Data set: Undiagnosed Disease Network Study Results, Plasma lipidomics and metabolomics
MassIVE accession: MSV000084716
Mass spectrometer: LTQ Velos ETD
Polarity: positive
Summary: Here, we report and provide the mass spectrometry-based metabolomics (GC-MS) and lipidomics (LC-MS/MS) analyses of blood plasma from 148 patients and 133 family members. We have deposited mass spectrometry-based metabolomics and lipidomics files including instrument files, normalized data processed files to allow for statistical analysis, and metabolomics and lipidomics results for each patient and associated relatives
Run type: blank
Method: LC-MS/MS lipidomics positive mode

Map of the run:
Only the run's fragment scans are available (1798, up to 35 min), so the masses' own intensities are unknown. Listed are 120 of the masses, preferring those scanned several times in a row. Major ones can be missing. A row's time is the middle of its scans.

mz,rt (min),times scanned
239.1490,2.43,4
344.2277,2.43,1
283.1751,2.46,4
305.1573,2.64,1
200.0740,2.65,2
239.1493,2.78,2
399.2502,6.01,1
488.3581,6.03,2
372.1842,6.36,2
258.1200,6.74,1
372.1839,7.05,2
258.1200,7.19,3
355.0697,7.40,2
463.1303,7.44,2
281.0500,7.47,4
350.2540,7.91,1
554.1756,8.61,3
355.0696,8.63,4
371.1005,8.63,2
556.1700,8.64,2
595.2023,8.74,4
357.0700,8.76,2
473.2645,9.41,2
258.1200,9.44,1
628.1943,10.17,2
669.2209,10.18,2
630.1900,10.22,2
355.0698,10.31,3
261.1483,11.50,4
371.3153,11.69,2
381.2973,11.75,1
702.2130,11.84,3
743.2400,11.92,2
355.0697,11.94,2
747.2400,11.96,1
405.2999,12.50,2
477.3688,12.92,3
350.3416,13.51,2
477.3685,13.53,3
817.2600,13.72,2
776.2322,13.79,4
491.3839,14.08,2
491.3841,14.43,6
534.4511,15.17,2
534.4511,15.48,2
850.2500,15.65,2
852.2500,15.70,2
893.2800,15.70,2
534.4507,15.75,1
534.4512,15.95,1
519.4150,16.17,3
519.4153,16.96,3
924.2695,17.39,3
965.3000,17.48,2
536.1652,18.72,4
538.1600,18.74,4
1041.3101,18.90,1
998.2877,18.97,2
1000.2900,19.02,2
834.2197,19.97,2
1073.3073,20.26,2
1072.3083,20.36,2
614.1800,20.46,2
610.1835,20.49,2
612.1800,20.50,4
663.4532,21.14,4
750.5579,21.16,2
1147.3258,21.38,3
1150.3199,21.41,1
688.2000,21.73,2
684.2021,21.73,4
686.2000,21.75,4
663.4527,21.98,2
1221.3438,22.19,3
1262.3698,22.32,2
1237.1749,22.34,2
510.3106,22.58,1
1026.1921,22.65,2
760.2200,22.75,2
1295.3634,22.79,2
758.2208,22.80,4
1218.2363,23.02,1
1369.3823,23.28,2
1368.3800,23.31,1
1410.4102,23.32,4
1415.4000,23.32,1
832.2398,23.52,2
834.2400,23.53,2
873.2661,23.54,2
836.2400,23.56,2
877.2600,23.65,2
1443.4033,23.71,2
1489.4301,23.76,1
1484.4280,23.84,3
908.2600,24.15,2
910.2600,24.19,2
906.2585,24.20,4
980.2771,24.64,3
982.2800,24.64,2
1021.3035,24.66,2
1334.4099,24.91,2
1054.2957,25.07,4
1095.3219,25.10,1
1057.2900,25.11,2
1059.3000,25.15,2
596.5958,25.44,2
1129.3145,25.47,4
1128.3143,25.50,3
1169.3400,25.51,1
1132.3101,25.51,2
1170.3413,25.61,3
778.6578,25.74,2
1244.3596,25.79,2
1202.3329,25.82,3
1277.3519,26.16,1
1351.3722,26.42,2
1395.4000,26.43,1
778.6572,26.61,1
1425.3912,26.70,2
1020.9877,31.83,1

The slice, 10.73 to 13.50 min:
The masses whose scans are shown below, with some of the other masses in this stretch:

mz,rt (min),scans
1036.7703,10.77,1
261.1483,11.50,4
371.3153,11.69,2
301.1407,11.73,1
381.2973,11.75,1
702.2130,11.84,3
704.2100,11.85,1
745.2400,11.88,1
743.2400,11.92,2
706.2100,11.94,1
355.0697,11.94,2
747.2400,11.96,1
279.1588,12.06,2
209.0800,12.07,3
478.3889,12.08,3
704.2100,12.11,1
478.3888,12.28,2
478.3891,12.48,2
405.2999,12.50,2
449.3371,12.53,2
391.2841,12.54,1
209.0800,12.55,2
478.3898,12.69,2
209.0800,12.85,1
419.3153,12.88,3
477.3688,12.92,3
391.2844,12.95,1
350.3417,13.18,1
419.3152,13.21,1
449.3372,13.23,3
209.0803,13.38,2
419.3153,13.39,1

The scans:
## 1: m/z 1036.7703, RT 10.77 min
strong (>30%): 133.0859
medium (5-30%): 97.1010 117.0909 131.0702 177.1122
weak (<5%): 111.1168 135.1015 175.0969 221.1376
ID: Likely formula C52H106O18 ([M+NH4]+, ion C52H110NO18+). (p = 0.77).
Peaks: 97.1010: C7H13+; 111.1168: C8H15+; 117.0909: C6H13O2+; 131.0702: C6H11O3+; 133.0859: C6H13O3+; 175.0969: C8H15O4+; 177.1122: C8H17O4+
Chance of each structure for C52H106O18 [M+NH4]+: CCCCCCCCCCCCCCCCCCOCCOCCOCCOCCOCCOCCOCCOCCOCCOCCOCCOCCOCCOCCOCCOCCOCCO, p=0.48; something else, p=0.52

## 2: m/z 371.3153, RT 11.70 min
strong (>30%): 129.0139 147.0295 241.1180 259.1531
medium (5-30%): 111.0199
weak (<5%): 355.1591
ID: The ion is C22H43O4+. This scan alone may not settle the call. Some main peaks are unassigned, so the spectrum may be mixed.

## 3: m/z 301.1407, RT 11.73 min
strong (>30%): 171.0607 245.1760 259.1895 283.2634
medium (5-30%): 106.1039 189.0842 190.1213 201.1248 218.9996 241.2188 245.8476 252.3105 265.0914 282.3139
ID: Best ion formula, uncertain: C16H22NaO4+. This scan alone may not settle the call.

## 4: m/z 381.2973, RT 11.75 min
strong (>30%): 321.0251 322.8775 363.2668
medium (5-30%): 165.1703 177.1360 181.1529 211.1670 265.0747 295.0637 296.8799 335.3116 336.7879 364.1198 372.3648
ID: Best ion formula, uncertain: C21H42NaO4+. This scan alone may not settle the call.

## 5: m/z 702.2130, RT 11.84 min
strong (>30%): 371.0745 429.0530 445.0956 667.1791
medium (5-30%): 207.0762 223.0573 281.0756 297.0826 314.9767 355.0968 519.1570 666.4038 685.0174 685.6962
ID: Likely siloxane background ion. This scan alone may not settle the call. (p = 0.93)

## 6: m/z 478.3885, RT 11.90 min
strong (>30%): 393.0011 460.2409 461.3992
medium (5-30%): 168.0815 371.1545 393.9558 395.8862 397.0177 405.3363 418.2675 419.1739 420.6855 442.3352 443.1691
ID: Best ion formula, uncertain: C29H52NO4+. Some main peaks are unassigned, so the spectrum may be mixed.

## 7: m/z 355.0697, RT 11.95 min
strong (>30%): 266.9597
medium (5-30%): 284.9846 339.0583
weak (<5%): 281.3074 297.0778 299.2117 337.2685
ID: Likely siloxane background ion. This scan alone may not settle the call. (p = 0.93)

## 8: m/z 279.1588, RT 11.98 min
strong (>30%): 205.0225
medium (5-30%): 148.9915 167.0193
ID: The ion is C16H23O4+. This scan alone may not settle the call. Some main peaks are unassigned, so the spectrum may be mixed.

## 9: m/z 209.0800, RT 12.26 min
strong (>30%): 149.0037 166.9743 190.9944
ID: Best ion formula, uncertain: C11H13O4+. This scan alone may not settle the call. Some main peaks are unassigned, so the spectrum may be mixed.

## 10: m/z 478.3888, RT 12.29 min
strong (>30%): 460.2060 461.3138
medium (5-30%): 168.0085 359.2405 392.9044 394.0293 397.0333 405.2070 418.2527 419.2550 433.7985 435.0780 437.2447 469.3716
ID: Best ion formula, uncertain: C29H52NO4+. Some main peaks are unassigned, so the spectrum may be mixed.

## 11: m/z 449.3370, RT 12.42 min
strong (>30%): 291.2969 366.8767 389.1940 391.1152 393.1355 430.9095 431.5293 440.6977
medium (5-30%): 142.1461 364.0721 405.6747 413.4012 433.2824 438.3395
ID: Best ion formula, uncertain: C26H45N2O4+. This scan alone may not settle the call. Some main peaks are unassigned, so the spectrum may be mixed.

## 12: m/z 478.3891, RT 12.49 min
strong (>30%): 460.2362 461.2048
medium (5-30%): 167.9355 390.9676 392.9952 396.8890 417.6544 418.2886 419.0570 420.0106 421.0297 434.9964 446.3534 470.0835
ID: Best ion formula, uncertain: C29H52NO4+. This scan alone may not settle the call. Some main peaks are unassigned, so the spectrum may be mixed.

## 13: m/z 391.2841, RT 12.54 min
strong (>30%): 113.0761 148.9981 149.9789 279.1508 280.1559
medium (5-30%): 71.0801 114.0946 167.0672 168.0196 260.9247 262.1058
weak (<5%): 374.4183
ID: Best ion formula, uncertain: C24H39O4+. This scan alone may not settle the call. Some main peaks are unassigned, so the spectrum may be mixed.

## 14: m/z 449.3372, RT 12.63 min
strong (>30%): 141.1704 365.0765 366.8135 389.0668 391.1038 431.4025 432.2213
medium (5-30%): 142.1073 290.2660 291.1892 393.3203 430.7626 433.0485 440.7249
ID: Best ion formula, uncertain: C26H45N2O4+. This scan alone may not settle the call. Some main peaks are unassigned, so the spectrum may be mixed.

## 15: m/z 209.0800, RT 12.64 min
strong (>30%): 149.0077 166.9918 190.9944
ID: Best ion formula, uncertain: C11H13O4+. This scan alone may not settle the call. Some main peaks are unassigned, so the spectrum may be mixed.

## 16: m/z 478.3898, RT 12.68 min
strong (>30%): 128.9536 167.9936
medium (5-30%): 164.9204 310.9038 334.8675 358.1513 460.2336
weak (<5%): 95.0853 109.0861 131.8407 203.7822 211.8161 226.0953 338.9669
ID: Best ion formula, uncertain: C29H52NO4+. This scan alone may not settle the call. Some main peaks are unassigned, so the spectrum may be mixed.

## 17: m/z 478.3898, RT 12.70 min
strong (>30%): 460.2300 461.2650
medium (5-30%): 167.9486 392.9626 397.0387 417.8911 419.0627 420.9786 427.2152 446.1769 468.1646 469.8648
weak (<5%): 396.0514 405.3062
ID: Best ion formula, uncertain: C29H52NO4+. This scan alone may not settle the call. Some main peaks are unassigned, so the spectrum may be mixed.

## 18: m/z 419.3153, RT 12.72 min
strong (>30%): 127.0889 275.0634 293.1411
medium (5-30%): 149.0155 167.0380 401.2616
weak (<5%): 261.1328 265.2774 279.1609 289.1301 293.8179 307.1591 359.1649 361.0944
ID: Best ion formula, uncertain: C26H43O4+. This scan alone may not settle the call. Some main peaks are unassigned, so the spectrum may be mixed.

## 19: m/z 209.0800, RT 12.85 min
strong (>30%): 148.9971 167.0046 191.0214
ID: Best ion formula, uncertain: C11H13O4+. This scan alone may not settle the call. Some main peaks are unassigned, so the spectrum may be mixed.

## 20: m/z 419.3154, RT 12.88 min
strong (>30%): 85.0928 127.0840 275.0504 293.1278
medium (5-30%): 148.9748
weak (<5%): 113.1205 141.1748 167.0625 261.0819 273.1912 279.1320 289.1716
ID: Best ion formula, uncertain: C26H43O4+. This scan alone may not settle the call. Some main peaks are unassigned, so the spectrum may be mixed.

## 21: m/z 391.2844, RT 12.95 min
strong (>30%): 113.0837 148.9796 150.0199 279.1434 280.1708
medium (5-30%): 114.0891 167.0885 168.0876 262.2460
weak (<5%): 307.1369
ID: Best ion formula, uncertain: C24H39O4+. This scan alone may not settle the call. Some main peaks are unassigned, so the spectrum may be mixed.

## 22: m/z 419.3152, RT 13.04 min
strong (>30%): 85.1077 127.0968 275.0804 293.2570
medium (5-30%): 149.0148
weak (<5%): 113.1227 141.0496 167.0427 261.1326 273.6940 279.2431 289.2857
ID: Best ion formula, uncertain: C26H43O4+. This scan alone may not settle the call. Some main peaks are unassigned, so the spectrum may be mixed.

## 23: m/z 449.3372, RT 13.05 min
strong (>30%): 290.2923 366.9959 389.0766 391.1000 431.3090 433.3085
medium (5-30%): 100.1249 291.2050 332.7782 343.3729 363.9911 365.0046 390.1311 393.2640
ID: Best ion formula, uncertain: C26H45N2O4+. This scan alone may not settle the call. Some main peaks are unassigned, so the spectrum may be mixed.

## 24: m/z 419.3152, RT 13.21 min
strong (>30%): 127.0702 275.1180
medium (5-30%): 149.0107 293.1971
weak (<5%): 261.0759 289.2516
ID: The ion is C26H43O4+. This scan alone may not settle the call. Some main peaks are unassigned, so the spectrum may be mixed.

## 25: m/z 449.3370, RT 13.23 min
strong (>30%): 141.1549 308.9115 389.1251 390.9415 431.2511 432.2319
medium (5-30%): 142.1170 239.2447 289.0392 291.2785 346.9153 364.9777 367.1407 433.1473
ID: Best ion formula, uncertain: C26H45N2O4+. This scan alone may not settle the call. Some main peaks are unassigned, so the spectrum may be mixed.

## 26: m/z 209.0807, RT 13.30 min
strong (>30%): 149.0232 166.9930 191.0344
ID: Likely formula C11H12O4 ([M+H]+, ion C11H13O4+). Some main peaks are unassigned, so the spectrum may be mixed.

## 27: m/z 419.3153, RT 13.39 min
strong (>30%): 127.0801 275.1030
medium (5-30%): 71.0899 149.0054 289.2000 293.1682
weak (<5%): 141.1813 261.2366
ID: The ion is C26H43O4+. This scan alone may not settle the call. Some main peaks are unassigned, so the spectrum may be mixed.

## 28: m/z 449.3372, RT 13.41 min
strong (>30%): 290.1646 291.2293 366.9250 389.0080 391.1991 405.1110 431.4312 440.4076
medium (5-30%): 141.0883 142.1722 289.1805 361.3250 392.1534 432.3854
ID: Best ion formula, uncertain: C26H45N2O4+. This scan alone may not settle the call. Some main peaks are unassigned, so the spectrum may be mixed.

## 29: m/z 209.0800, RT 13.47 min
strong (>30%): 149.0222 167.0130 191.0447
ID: Likely formula C11H12O4 ([M+H]+, ion C11H13O4+). Some main peaks are unassigned, so the spectrum may be mixed.

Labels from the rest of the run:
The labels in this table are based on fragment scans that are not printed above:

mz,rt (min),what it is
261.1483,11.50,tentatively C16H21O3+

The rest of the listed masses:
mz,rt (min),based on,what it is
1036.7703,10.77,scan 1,probably C52H106O18 [M+NH4]+
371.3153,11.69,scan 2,probably C22H43O4+ (the spectrum may be mixed)
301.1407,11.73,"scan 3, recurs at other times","tentatively C16H22NaO4+ (perhaps background, or a peak's tail)"
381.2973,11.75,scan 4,tentatively C21H42NaO4+
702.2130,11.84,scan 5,probably a siloxane background ion
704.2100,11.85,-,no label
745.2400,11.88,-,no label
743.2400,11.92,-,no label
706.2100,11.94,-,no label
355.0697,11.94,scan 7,probably a siloxane background ion
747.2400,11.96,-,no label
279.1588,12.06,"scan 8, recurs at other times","probably C16H23O4+ (the spectrum may be mixed) (perhaps background, or a peak's tail)"
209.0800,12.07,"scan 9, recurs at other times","tentatively C11H13O4+ (the spectrum may be mixed) (perhaps background, or a peak's tail)"
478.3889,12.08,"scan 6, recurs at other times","tentatively C29H52NO4+ (the spectrum may be mixed) (perhaps background, or a peak's tail)"
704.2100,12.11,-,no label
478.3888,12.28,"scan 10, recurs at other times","tentatively C29H52NO4+ (the spectrum may be mixed) (perhaps background, or a peak's tail)"
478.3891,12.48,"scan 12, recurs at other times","tentatively C29H52NO4+ (the spectrum may be mixed) (perhaps background, or a peak's tail)"
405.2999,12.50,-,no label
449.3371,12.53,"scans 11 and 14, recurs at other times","tentatively C26H45N2O4+ (the spectrum may be mixed) (perhaps background, or a peak's tail)"
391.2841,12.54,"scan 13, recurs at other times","tentatively C24H39O4+ (the spectrum may be mixed) (perhaps background, or a peak's tail)"
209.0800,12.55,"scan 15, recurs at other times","tentatively C11H13O4+ (the spectrum may be mixed) (perhaps background, or a peak's tail)"
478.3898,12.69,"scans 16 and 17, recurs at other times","tentatively C29H52NO4+ (the spectrum may be mixed) (perhaps background, or a peak's tail)"
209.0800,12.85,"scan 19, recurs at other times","tentatively C11H13O4+ (the spectrum may be mixed) (perhaps background, or a peak's tail)"
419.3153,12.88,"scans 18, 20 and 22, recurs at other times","tentatively C26H43O4+ (the spectrum may be mixed) (perhaps background, or a peak's tail)"
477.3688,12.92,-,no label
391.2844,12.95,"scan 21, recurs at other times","tentatively C24H39O4+ (the spectrum may be mixed) (perhaps background, or a peak's tail)"
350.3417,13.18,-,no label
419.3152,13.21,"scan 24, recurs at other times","probably C26H43O4+ (the spectrum may be mixed) (perhaps background, or a peak's tail)"
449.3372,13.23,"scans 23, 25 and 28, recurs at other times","tentatively C26H45N2O4+ (the spectrum may be mixed) (perhaps background, or a peak's tail)"
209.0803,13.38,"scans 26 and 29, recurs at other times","probably C11H12O4 [M+H]+ (the spectrum may be mixed) (perhaps background, or a peak's tail)"
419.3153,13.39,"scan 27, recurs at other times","probably C26H43O4+ (the spectrum may be mixed) (perhaps background, or a peak's tail)"